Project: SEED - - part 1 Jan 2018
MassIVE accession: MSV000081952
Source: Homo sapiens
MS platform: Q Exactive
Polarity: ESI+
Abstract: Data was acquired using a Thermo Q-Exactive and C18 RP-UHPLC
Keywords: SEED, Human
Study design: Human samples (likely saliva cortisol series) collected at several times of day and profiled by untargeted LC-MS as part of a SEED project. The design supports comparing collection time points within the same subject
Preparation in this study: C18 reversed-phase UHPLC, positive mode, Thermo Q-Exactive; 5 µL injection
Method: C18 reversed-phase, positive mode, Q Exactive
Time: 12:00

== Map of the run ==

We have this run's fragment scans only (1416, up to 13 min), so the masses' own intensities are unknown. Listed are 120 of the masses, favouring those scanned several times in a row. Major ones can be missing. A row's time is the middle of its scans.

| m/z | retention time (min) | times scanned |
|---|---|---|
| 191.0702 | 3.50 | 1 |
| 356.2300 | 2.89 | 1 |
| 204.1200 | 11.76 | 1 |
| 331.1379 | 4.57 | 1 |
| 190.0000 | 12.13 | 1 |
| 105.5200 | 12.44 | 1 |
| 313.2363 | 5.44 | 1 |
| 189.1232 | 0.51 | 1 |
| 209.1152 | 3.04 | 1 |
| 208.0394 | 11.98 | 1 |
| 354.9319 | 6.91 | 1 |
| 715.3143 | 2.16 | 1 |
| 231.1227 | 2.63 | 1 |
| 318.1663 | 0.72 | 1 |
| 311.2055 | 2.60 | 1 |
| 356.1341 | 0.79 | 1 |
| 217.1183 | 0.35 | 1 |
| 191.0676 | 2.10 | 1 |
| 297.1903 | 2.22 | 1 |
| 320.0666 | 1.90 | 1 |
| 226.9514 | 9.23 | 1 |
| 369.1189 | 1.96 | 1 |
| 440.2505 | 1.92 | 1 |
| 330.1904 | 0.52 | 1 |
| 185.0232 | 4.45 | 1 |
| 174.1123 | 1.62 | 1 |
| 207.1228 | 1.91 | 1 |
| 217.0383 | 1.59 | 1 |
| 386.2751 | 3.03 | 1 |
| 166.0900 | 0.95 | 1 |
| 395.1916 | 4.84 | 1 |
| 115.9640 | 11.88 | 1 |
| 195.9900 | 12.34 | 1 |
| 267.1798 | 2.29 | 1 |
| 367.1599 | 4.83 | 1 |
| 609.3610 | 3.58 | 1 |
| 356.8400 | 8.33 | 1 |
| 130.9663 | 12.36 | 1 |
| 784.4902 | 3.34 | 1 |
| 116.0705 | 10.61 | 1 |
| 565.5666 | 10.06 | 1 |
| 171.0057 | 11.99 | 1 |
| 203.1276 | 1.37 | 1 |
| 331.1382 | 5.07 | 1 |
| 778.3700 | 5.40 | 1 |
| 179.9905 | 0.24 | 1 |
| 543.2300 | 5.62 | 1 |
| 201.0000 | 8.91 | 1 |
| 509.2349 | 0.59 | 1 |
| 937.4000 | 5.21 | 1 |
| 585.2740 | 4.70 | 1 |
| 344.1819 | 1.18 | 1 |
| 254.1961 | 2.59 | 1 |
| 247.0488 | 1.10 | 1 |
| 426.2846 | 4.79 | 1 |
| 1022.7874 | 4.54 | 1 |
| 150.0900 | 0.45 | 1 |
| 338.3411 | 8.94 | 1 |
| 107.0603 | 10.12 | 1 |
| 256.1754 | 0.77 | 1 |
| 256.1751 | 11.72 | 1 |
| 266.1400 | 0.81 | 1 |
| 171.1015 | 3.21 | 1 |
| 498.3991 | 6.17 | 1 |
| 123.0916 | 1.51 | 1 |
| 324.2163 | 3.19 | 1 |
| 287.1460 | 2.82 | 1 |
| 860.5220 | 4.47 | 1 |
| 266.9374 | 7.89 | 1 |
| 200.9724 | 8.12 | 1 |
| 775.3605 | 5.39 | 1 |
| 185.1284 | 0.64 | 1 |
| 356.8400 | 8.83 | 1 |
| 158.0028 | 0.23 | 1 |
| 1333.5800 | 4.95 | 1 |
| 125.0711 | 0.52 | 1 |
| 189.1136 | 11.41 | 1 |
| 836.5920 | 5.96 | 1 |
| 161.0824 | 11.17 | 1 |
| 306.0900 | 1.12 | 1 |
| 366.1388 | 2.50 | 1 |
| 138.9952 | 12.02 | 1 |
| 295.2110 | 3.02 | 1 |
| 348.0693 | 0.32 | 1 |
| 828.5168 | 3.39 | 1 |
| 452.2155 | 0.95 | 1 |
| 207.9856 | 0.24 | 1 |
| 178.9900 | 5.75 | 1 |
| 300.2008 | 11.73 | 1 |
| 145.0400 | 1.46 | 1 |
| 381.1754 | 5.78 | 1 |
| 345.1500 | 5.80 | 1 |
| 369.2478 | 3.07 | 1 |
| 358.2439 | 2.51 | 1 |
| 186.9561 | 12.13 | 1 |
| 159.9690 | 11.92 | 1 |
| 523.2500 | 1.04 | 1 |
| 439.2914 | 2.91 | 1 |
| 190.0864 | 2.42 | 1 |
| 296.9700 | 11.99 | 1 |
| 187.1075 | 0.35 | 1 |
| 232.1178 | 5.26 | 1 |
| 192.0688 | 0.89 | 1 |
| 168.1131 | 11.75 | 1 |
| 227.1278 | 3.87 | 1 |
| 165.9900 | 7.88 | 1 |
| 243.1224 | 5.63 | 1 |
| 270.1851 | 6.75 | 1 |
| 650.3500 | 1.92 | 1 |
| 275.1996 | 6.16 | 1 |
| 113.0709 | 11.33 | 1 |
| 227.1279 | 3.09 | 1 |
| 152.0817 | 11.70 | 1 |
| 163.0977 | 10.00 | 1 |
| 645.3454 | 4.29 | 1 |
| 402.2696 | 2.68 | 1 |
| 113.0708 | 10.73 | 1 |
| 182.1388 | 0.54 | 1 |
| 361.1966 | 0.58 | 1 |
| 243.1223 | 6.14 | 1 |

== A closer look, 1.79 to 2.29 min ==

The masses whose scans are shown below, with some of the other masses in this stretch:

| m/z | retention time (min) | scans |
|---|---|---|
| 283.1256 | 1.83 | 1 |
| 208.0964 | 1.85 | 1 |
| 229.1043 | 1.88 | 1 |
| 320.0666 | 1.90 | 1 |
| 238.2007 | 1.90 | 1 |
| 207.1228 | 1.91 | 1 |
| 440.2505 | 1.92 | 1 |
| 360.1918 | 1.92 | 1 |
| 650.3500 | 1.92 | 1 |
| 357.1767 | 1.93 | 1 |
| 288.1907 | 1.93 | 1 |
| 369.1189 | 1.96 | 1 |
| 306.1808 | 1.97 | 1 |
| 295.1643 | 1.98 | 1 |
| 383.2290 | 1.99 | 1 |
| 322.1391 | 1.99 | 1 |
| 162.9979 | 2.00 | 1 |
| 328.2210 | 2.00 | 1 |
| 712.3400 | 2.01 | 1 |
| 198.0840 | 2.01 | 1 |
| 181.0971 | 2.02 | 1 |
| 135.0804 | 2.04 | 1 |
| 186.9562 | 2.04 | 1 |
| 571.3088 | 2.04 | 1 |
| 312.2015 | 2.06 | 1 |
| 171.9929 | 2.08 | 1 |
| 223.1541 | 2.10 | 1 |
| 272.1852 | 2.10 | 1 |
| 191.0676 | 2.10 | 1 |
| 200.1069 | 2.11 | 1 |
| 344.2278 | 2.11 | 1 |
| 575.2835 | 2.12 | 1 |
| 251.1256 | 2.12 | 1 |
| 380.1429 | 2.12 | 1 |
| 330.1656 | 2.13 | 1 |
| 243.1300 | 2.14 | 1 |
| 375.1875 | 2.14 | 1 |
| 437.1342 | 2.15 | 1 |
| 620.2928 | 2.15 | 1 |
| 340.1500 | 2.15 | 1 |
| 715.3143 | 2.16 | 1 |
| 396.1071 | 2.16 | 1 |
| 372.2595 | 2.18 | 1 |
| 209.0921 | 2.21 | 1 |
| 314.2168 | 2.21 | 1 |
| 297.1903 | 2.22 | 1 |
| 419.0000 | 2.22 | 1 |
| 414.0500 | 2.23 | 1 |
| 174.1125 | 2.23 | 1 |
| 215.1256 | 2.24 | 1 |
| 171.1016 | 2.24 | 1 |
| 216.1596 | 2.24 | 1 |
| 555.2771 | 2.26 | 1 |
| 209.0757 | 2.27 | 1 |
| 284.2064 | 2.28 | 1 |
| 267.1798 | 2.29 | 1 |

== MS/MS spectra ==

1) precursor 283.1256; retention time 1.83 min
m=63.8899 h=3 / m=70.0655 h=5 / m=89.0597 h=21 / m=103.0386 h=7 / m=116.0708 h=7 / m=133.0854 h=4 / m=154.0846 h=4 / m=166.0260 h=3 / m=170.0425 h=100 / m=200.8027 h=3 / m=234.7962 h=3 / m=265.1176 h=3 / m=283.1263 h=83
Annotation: Ion C11H20N2NaO5+, likely [M+Na]+ of C11H20N2O5; structure open. Class: Carboxylic acids and derivatives.
Annotated peaks:
- 70.0655 C4H8N+
- 89.0597 C4H9O2+
- 103.0386 C4H7O3+
- 116.0708 C5H10NO2+
- 154.0846 C6H13NNaO2+
- 170.0425 C5H9NNaO4+
- 283.1263 precursor
Chance of each structure for C11H20N2O5 [M+Na]+:
- 0.07 Isoleucylglutamate, CCC(C)C(N)C(=O)NC(CCC(=O)O)C(=O)O
- 0.05 Leu-Glu, CC(C)CC(N)C(=O)NC(CCC(=O)O)C(=O)O
- 0.88 not listed

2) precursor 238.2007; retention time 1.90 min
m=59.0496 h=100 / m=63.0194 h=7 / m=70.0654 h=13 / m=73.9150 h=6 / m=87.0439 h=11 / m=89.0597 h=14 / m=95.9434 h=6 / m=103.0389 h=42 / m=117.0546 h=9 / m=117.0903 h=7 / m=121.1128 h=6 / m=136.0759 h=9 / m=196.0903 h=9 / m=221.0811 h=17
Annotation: Ion C11H28NO4+, likely [M+NH4]+ of C11H24O4; structure open.
Annotated peaks:
- 59.0496 C3H7O+
- 87.0439 C4H7O2+
- 89.0597 C4H9O2+
- 103.0389 C4H7O3+
- 117.0546 C5H9O3+
- 117.0903 C6H13O2+

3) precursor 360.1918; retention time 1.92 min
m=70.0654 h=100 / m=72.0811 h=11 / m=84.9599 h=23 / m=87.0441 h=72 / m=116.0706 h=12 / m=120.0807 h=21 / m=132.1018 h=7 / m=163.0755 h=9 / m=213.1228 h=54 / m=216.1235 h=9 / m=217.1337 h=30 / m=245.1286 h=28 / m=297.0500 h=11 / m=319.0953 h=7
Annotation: Tentatively Phe-Pro-Pro, NC(Cc1ccccc1)C(=O)N1CCCC1C(=O)N1CCCC1C(=O)O or a related isomer (C19H25N3O4, [M+H]+).
Annotated peaks:
- 70.0654 C4H8N+
- 72.0811 C4H10N+
- 87.0441 C4H7O2+
- 116.0706 C5H10NO2+
- 120.0807 C8H10N+
- 132.1018 C6H14NO2+
- 163.0755 C10H11O2+
- 213.1228 C10H17N2O3+
- 216.1235 C10H18NO4+
- 217.1337 C13H17N2O+
- 245.1286 C14H17N2O2+

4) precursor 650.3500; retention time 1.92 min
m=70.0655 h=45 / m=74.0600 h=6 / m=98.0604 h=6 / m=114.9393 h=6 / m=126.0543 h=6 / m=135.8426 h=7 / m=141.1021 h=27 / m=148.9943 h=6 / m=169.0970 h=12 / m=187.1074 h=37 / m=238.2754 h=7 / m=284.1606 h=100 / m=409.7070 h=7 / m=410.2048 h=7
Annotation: Low-mass fragments fit 141.1021 C7H13N2O+, 98.0604 C5H8NO+, 74.0600 C3H8NO+, 70.0655 C4H8N+. Commonly read as 70.0655 (proline immonium), though other structures fit. No formula scored well. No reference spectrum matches.

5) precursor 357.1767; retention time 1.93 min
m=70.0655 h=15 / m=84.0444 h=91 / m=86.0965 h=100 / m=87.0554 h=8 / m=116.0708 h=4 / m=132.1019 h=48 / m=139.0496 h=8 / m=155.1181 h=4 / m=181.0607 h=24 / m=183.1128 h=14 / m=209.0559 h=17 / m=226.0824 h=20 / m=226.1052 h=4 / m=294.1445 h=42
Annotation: Ion C15H25N4O6+, likely [M+H]+ of C15H24N4O6; structure open.
Annotated peaks:
- 70.0655 C4H8N+
- 84.0444 C4H6NO+
- 86.0965 C5H12N+
- 87.0554 C3H7N2O+
- 132.1019 C6H14NO2+
- 139.0496 C6H7N2O2+
- 155.1181 C8H15N2O+
- 181.0607 C8H9N2O3+
- 183.1128 C9H15N2O2+
- 209.0559 C9H9N2O4+
- 226.0824 C9H12N3O4+
- 294.1445 C14H20N3O4+ (CH5NO2 lost)

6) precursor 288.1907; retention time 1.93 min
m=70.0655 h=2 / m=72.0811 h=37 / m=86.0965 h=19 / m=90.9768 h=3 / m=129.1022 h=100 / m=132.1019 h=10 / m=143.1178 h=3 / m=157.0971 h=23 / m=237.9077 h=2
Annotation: Ion C13H26N3O4+, likely [M+H]+ of C13H25N3O4; structure open.
Annotated peaks:
- 72.0811 C4H10N+
- 86.0965 C5H12N+
- 129.1022 C6H13N2O+
- 132.1019 C6H14NO2+
- 157.0971 C7H13N2O2+
Chance of each structure for C13H25N3O4 [M+H]+:
- 0.32 Gly-Val-Leu, CC(C)CC(NC(=O)C(NC(=O)CN)C(C)C)C(=O)O
- 0.07 Gly-Val-Ile, CCC(C)C(NC(=O)C(NC(=O)CN)C(C)C)C(=O)O
- 0.61 not listed

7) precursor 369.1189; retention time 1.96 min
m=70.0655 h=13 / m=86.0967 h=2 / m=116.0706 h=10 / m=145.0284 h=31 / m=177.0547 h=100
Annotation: Formula candidates: C18H17N4O5+ 0.60. If right, neutral C18H16N4O5, [M+H]+. If C18H17N4O5+: fragments: 177.0547 C10H9O3+, 145.0284 C9H5O2+, 116.0706 C5H10NO2+, 70.0655 C4H8N+. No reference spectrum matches.

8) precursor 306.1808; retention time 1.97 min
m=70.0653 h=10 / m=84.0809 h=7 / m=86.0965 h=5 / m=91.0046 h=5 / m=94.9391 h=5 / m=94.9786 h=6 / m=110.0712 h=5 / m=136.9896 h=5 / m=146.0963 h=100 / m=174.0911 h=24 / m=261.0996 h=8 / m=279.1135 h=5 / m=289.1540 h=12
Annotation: Composition C16H24N3O3+; not identified further.
Annotated peaks:
- 70.0653 C4H8N+
- 84.0809 C5H10N+
- 86.0965 C5H12N+
- 110.0712 C5H8N3+
- 146.0963 C10H12N+
- 174.0911 C11H12NO+
- 289.1540 C16H21N2O3+ (NH3 lost)

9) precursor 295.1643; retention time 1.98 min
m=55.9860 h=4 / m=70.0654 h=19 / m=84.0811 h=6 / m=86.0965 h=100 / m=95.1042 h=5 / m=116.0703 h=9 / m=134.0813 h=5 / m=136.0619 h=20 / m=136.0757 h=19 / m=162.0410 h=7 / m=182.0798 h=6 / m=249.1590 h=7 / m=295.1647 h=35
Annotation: Best ion formula, uncertain: C15H23N2O4+. This spectrum alone may not be enough to confirm it.
Annotated peaks:
- 70.0654 C4H8N+
- 84.0811 C5H10N+
- 86.0965 C5H12N+
- 116.0703 C5H10NO2+
- 134.0813 C5H12NO3+
- 136.0757 C8H10NO+
- 249.1590 C14H21N2O2+ (CH2O2 lost)
- 295.1647 precursor

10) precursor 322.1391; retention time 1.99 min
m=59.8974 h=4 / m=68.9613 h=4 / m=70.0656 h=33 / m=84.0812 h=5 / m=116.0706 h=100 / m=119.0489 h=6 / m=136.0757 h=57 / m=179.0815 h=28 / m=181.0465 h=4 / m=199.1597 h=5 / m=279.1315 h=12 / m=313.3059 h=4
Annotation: Ion C15H20N3O5+, likely [M+H]+ of C15H19N3O5; structure open.
Annotated peaks:
- 70.0656 C4H8N+
- 84.0812 C5H10N+
- 116.0706 C5H10NO2+
- 119.0489 C8H7O+
- 136.0757 C8H10NO+
- 179.0815 C9H11N2O2+
Chance of each structure for C15H19N3O5 [M+H]+:
- 0.24 NC(=O)NC(Cc1ccc(O)cc1)C(=O)N1CCCC1C(=O)O (in silico)
- 0.76 not listed

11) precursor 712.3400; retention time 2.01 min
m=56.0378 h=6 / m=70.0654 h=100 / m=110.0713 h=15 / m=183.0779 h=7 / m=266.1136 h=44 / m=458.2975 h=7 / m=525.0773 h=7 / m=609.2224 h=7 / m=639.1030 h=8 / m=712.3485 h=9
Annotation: Low-mass fragments fit 110.0713 C5H8N3+, 70.0654 C4H8N+. Commonly read as 70.0654 (proline immonium), though other structures fit. No formula scored well. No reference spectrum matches.

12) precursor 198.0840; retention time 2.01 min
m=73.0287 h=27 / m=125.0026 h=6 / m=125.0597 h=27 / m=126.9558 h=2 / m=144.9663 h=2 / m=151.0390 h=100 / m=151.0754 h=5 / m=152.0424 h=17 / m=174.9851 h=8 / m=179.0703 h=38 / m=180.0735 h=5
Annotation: Ion C10H13O4+, likely [M+H]+ of C10H12O4; structure open. What was isolated is the M+1 isotope of that ion.

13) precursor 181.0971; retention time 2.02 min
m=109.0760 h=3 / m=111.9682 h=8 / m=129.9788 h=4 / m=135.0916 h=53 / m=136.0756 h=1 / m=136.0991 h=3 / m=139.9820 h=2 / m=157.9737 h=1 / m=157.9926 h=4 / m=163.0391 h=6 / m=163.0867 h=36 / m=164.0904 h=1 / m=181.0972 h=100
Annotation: Composition C9H13N2O2+; not identified further.
Annotated peaks:
- 109.0760 C6H9N2+ (C3H4O2 lost)
- 135.0916 C8H11N2+ (CH2O2 lost)
- 163.0867 C9H11N2O+ (H2O lost)
- 181.0972 precursor

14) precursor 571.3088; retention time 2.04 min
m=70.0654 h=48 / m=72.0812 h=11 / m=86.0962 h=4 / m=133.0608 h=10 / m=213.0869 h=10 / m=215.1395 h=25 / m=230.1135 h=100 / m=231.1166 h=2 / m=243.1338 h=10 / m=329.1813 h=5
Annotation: Low-mass fragments fit 72.0812 C4H10N+, 70.0654 C4H8N+. Commonly read as 70.0654 (proline immonium), though other structures fit. No formula scored well. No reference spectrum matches.

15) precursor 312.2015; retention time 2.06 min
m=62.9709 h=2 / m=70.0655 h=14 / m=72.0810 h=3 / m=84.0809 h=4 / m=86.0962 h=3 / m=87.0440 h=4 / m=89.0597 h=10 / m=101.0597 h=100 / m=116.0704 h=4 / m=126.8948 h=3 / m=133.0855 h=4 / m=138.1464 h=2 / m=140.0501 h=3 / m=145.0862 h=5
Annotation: Ion C13H30NO7+, likely [M+NH4]+ of C13H26O7; structure open.
Annotated peaks:
- 89.0597 C4H9O2+
- 101.0597 C5H9O2+
- 145.0862 C7H13O3+
Chance of each structure for C13H26O7 [M+NH4]+:
- 0.15 CCOC(=O)CCOCCOCCOCCOCCO
- 0.13 CCC(=O)OCCOCCOCCOCCOCCO (in silico)
- 0.72 not listed

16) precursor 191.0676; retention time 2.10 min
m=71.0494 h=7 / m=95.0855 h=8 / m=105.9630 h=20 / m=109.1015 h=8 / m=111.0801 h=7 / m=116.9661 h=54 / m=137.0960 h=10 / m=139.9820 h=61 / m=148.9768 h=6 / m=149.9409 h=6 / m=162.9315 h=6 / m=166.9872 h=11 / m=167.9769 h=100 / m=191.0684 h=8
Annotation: Best ion formula, uncertain: C9H12NaO3+. Another ion of the same compound would help confirm this. Some main peaks are unassigned, so the spectrum may be mixed.

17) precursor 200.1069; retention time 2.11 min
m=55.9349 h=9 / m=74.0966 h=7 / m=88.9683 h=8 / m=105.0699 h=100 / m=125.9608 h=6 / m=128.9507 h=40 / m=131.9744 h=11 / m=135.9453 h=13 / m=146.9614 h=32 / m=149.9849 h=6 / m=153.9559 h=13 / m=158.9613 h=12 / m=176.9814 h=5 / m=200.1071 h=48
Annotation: Best ion formula, uncertain: C13H14NO+.

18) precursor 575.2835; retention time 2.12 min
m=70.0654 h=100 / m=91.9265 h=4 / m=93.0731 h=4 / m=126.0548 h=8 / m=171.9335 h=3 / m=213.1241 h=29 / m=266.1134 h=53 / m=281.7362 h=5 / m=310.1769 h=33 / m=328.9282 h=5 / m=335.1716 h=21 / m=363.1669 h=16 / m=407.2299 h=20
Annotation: Ion C27H39N6O8+, likely [M+H]+ of C27H38N6O8; structure open.
Annotated peaks:
- 70.0654 C4H8N+
- 126.0548 C6H8NO2+
- 213.1241 C10H17N2O3+
- 266.1134 C12H16N3O4+
- 310.1769 C15H24N3O4+
- 363.1669 C17H23N4O5+
- 407.2299 C20H31N4O5+
Chance of each structure for C27H38N6O8 [M+H]+:
- 0.19 O=C1CCC(C(=O)NCC(=O)N2CCCC2C(=O)N2CCCC2C(=O)N2CCCC2C(=O)N2CCCC2C(=O)O)N1 (in silico)
- 0.81 not listed

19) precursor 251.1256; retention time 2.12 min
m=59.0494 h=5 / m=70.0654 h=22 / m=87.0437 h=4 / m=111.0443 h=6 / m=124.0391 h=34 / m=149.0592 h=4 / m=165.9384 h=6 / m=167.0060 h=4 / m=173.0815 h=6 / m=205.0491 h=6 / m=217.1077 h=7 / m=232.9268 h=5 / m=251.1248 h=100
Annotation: Low-mass fragments fit 111.0443 C6H7O2+, 87.0437 C4H7O2+, 70.0654 C4H8N+, 59.0494 C3H7O+. Commonly read as 70.0654 (proline immonium), though other structures fit. No formula scored well. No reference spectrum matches.

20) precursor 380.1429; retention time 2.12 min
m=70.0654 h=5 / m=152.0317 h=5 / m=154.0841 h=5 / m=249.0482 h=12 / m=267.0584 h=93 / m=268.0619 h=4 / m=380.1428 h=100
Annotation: Ion C15H23N3NaO7+, likely [M+Na]+ of C15H23N3O7; structure open.
Annotated peaks:
- 70.0654 C4H8N+
- 152.0317 C5H7NNaO3+
- 154.0841 C6H13NNaO2+
- 249.0482 C9H10N2NaO5+
- 267.0584 C9H12N2NaO6+
- 380.1428 precursor
Chance of each structure for C15H23N3O7 [M+Na]+:
- 0.10 CCC(C)C(NC(=O)C(CC(=O)O)NC(=O)C1CCC(=O)N1)C(=O)O (in silico)
- 0.08 CC(C)CC(NC(=O)C(CC(=O)O)NC(=O)C1CCC(=O)N1)C(=O)O (in silico)
- 0.82 not listed

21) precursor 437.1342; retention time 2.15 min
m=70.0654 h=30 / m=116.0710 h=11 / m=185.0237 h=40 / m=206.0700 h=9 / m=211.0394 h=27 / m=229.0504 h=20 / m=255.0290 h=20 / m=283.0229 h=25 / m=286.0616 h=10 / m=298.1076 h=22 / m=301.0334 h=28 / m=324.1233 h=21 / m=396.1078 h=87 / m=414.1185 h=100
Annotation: Low-mass fragments fit 116.0710 C5H10NO2+, 70.0654 C4H8N+. Commonly read as 70.0654 (proline immonium), though other structures fit. No formula scored well. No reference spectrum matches.

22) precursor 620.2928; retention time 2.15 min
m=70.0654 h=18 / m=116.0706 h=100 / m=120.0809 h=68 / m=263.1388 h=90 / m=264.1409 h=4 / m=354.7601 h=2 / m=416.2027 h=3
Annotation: Composition C29H42N5O10+; not identified further.
Annotated peaks:
- 70.0654 C4H8N+
- 116.0706 C5H10NO2+
- 120.0809 C8H10N+
- 263.1388 C14H19N2O3+

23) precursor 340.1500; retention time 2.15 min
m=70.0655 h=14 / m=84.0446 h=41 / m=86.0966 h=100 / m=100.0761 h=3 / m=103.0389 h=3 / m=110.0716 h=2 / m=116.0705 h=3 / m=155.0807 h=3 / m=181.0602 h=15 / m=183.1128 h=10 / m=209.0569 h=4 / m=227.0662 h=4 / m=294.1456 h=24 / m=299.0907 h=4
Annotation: Best ion formula, uncertain: C15H22N3O6+.
Annotated peaks:
- 70.0655 C4H8N+
- 84.0446 C4H6NO+
- 86.0966 C5H12N+
- 181.0602 C8H9N2O3+
- 183.1128 C9H15N2O2+
- 294.1456 C14H20N3O4+ (CH2O2 lost)

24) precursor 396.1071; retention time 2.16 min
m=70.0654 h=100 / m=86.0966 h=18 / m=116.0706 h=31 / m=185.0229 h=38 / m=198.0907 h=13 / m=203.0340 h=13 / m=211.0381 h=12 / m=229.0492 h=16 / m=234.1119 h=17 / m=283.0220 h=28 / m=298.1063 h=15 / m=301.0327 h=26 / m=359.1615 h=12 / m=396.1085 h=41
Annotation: Low-mass fragments fit 116.0706 C5H10NO2+, 86.0966 C5H12N+, 70.0654 C4H8N+. Commonly read as 86.0966 (leucine or isoleucine immonium), 70.0654 (proline immonium), though other structures fit. No formula scored well. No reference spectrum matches.

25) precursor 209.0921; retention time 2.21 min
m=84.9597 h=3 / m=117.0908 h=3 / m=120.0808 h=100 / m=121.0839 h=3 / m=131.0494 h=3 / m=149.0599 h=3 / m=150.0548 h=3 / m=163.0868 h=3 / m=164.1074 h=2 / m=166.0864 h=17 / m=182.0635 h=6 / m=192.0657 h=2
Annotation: Likely N-carbamoylphenylalanine, NC(=O)NC(Cc1ccccc1)C(=O)O (C10H12N2O3, [M+H]+).
Annotated peaks:
- 120.0808 C8H10N+ phenylalanine immonium
- 166.0864 C9H12NO2+ (HNCO lost)
Chance of each structure for C10H12N2O3 [M+H]+:
- 0.74 N-carbamoylphenylalanine, NC(=O)NC(Cc1ccccc1)C(=O)O
- 0.26 not listed

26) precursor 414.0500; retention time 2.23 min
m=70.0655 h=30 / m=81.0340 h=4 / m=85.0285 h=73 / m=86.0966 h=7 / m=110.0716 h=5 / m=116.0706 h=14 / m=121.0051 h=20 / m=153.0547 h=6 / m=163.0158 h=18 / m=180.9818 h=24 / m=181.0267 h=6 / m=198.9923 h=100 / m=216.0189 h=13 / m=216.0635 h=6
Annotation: Composition C12H23Cl3NO8+; not identified further.
Annotated peaks:
- 81.0340 C5H5O+
- 85.0285 C4H5O2+
- 121.0051 C4H6ClO2+
- 153.0547 C8H9O3+
- 163.0158 C6H8ClO3+
- 180.9818 C6H7Cl2O2+
- 181.0267 C6H10ClO4+
- 198.9923 C6H9Cl2O3+
- 216.0189 C6H12Cl2NO3+
- 216.0635 C6H15ClNO5+

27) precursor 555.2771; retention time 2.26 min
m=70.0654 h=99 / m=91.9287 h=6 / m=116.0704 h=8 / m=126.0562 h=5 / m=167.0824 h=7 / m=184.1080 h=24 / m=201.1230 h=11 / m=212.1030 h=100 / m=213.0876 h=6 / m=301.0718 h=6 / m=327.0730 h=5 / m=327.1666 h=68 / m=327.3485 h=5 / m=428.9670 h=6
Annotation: Ion C24H39N6O9+, likely [M+H]+ of C24H38N6O9; structure open.
Annotated peaks:
- 70.0654 C4H8N+
- 116.0704 C5H10NO2+
- 167.0824 C8H11N2O2+
- 184.1080 C8H14N3O2+
- 201.1230 C9H17N2O3+
- 212.1030 C9H14N3O3+
Chance of each structure for C24H38N6O9 [M+H]+:
- 0.19 CCC(C)C(NC(=O)C(N)CC(=O)O)C(=O)N1CCCC1C(=O)NC(CC(N)=O)C(=O)N1CCCC1C(=O)O (in silico)
- 0.81 not listed

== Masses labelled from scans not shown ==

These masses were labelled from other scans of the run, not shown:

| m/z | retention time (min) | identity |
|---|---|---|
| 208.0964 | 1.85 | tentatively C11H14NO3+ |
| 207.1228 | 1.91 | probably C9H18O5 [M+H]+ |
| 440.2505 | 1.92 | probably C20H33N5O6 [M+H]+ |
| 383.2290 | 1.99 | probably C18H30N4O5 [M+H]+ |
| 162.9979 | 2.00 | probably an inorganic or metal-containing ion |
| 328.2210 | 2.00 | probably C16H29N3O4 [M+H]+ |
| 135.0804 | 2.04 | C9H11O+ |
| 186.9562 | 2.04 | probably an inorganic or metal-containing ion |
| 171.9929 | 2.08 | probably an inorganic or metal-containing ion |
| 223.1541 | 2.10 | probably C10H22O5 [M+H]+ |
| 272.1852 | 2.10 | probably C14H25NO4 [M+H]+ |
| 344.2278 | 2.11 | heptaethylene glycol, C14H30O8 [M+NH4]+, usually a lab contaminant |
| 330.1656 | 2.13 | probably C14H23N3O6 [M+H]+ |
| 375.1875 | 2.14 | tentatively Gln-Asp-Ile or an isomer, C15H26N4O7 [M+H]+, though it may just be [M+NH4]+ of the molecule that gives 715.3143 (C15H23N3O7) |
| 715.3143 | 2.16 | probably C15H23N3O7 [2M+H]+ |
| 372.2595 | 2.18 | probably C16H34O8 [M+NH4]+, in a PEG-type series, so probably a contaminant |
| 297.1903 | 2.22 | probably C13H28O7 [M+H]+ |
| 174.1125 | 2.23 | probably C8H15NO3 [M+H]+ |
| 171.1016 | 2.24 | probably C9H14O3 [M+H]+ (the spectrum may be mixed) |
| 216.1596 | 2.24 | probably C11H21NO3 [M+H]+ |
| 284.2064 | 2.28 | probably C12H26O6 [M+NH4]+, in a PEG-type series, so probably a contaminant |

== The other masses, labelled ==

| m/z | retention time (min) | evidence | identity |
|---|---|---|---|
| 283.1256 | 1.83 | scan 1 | probably C11H20N2O5 [M+Na]+ |
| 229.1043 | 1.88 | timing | probably [M+Na]+ of the molecule that gives 207.1228 (C9H18O5) |
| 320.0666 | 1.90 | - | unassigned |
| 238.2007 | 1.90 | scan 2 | probably C11H24O4 [M+NH4]+ |
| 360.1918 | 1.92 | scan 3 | tentatively Phe-Pro-Pro or an isomer, C19H25N3O4 [M+H]+ |
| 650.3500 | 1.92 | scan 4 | unassigned |
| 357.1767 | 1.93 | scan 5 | probably C15H24N4O6 [M+H]+ |
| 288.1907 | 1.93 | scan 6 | probably C13H25N3O4 [M+H]+ |
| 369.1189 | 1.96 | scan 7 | unassigned |
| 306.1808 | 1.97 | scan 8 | C16H24N3O3+ |
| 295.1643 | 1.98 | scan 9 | tentatively C15H23N2O4+ |
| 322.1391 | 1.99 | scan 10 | probably C15H19N3O5 [M+H]+ |
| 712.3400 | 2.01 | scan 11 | unassigned |
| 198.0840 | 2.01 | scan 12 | perhaps an isotope peak of C10H13O4+ |
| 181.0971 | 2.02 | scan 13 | C9H13N2O2+ |
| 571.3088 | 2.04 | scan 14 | unassigned |
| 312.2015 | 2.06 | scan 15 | probably C13H26O7 [M+NH4]+ |
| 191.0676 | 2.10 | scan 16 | tentatively C9H12NaO3+ (the spectrum may be mixed) |
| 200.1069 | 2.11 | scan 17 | tentatively C13H14NO+ |
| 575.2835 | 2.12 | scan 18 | probably C27H38N6O8 [M+H]+ |
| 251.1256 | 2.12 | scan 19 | unassigned |
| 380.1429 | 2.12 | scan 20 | probably C15H23N3O7 [M+Na]+ |
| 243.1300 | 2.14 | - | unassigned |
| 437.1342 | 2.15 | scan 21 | unassigned |
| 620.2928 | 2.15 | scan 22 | C29H42N5O10+ |
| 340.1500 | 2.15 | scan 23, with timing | probably [M+H-H2O]+ of the molecule that gives 715.3143 (C15H23N3O7) |
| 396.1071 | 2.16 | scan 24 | unassigned |
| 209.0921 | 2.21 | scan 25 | likely N-carbamoylphenylalanine, C10H12N2O3 [M+H]+ |
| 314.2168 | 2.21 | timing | probably [M+NH4]+ of the molecule that gives 297.1903 (C13H28O7) |
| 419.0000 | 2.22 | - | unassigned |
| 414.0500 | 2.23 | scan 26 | C12H23Cl3NO8+ |
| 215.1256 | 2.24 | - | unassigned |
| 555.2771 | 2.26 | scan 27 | probably C24H38N6O9 [M+H]+ |
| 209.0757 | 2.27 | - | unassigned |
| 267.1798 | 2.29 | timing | probably [M+H]+ of the molecule that gives 284.2064 (C12H26O6), in a PEG-type series, so probably a contaminant |

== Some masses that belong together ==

- At 1.91 min, 2 masses probably come from one molecule, C9H18O5: 207.1228 [M+H]+ and 229.1043 [M+Na]+.
- At 2.16 min, 2 masses probably come from one molecule, C15H23N3O7: 715.3143 [2M+H]+ and 340.1500 [M+H-H2O]+.
- At 2.22 min, 2 masses probably come from one molecule, C13H28O7: 297.1903 [M+H]+ and 314.2168 [M+NH4]+.
- At 2.28 min, 2 masses probably come from one molecule, C12H26O6, in a PEG-type series, so probably a contaminant: 284.2064 [M+NH4]+ and 267.1798 [M+H]+.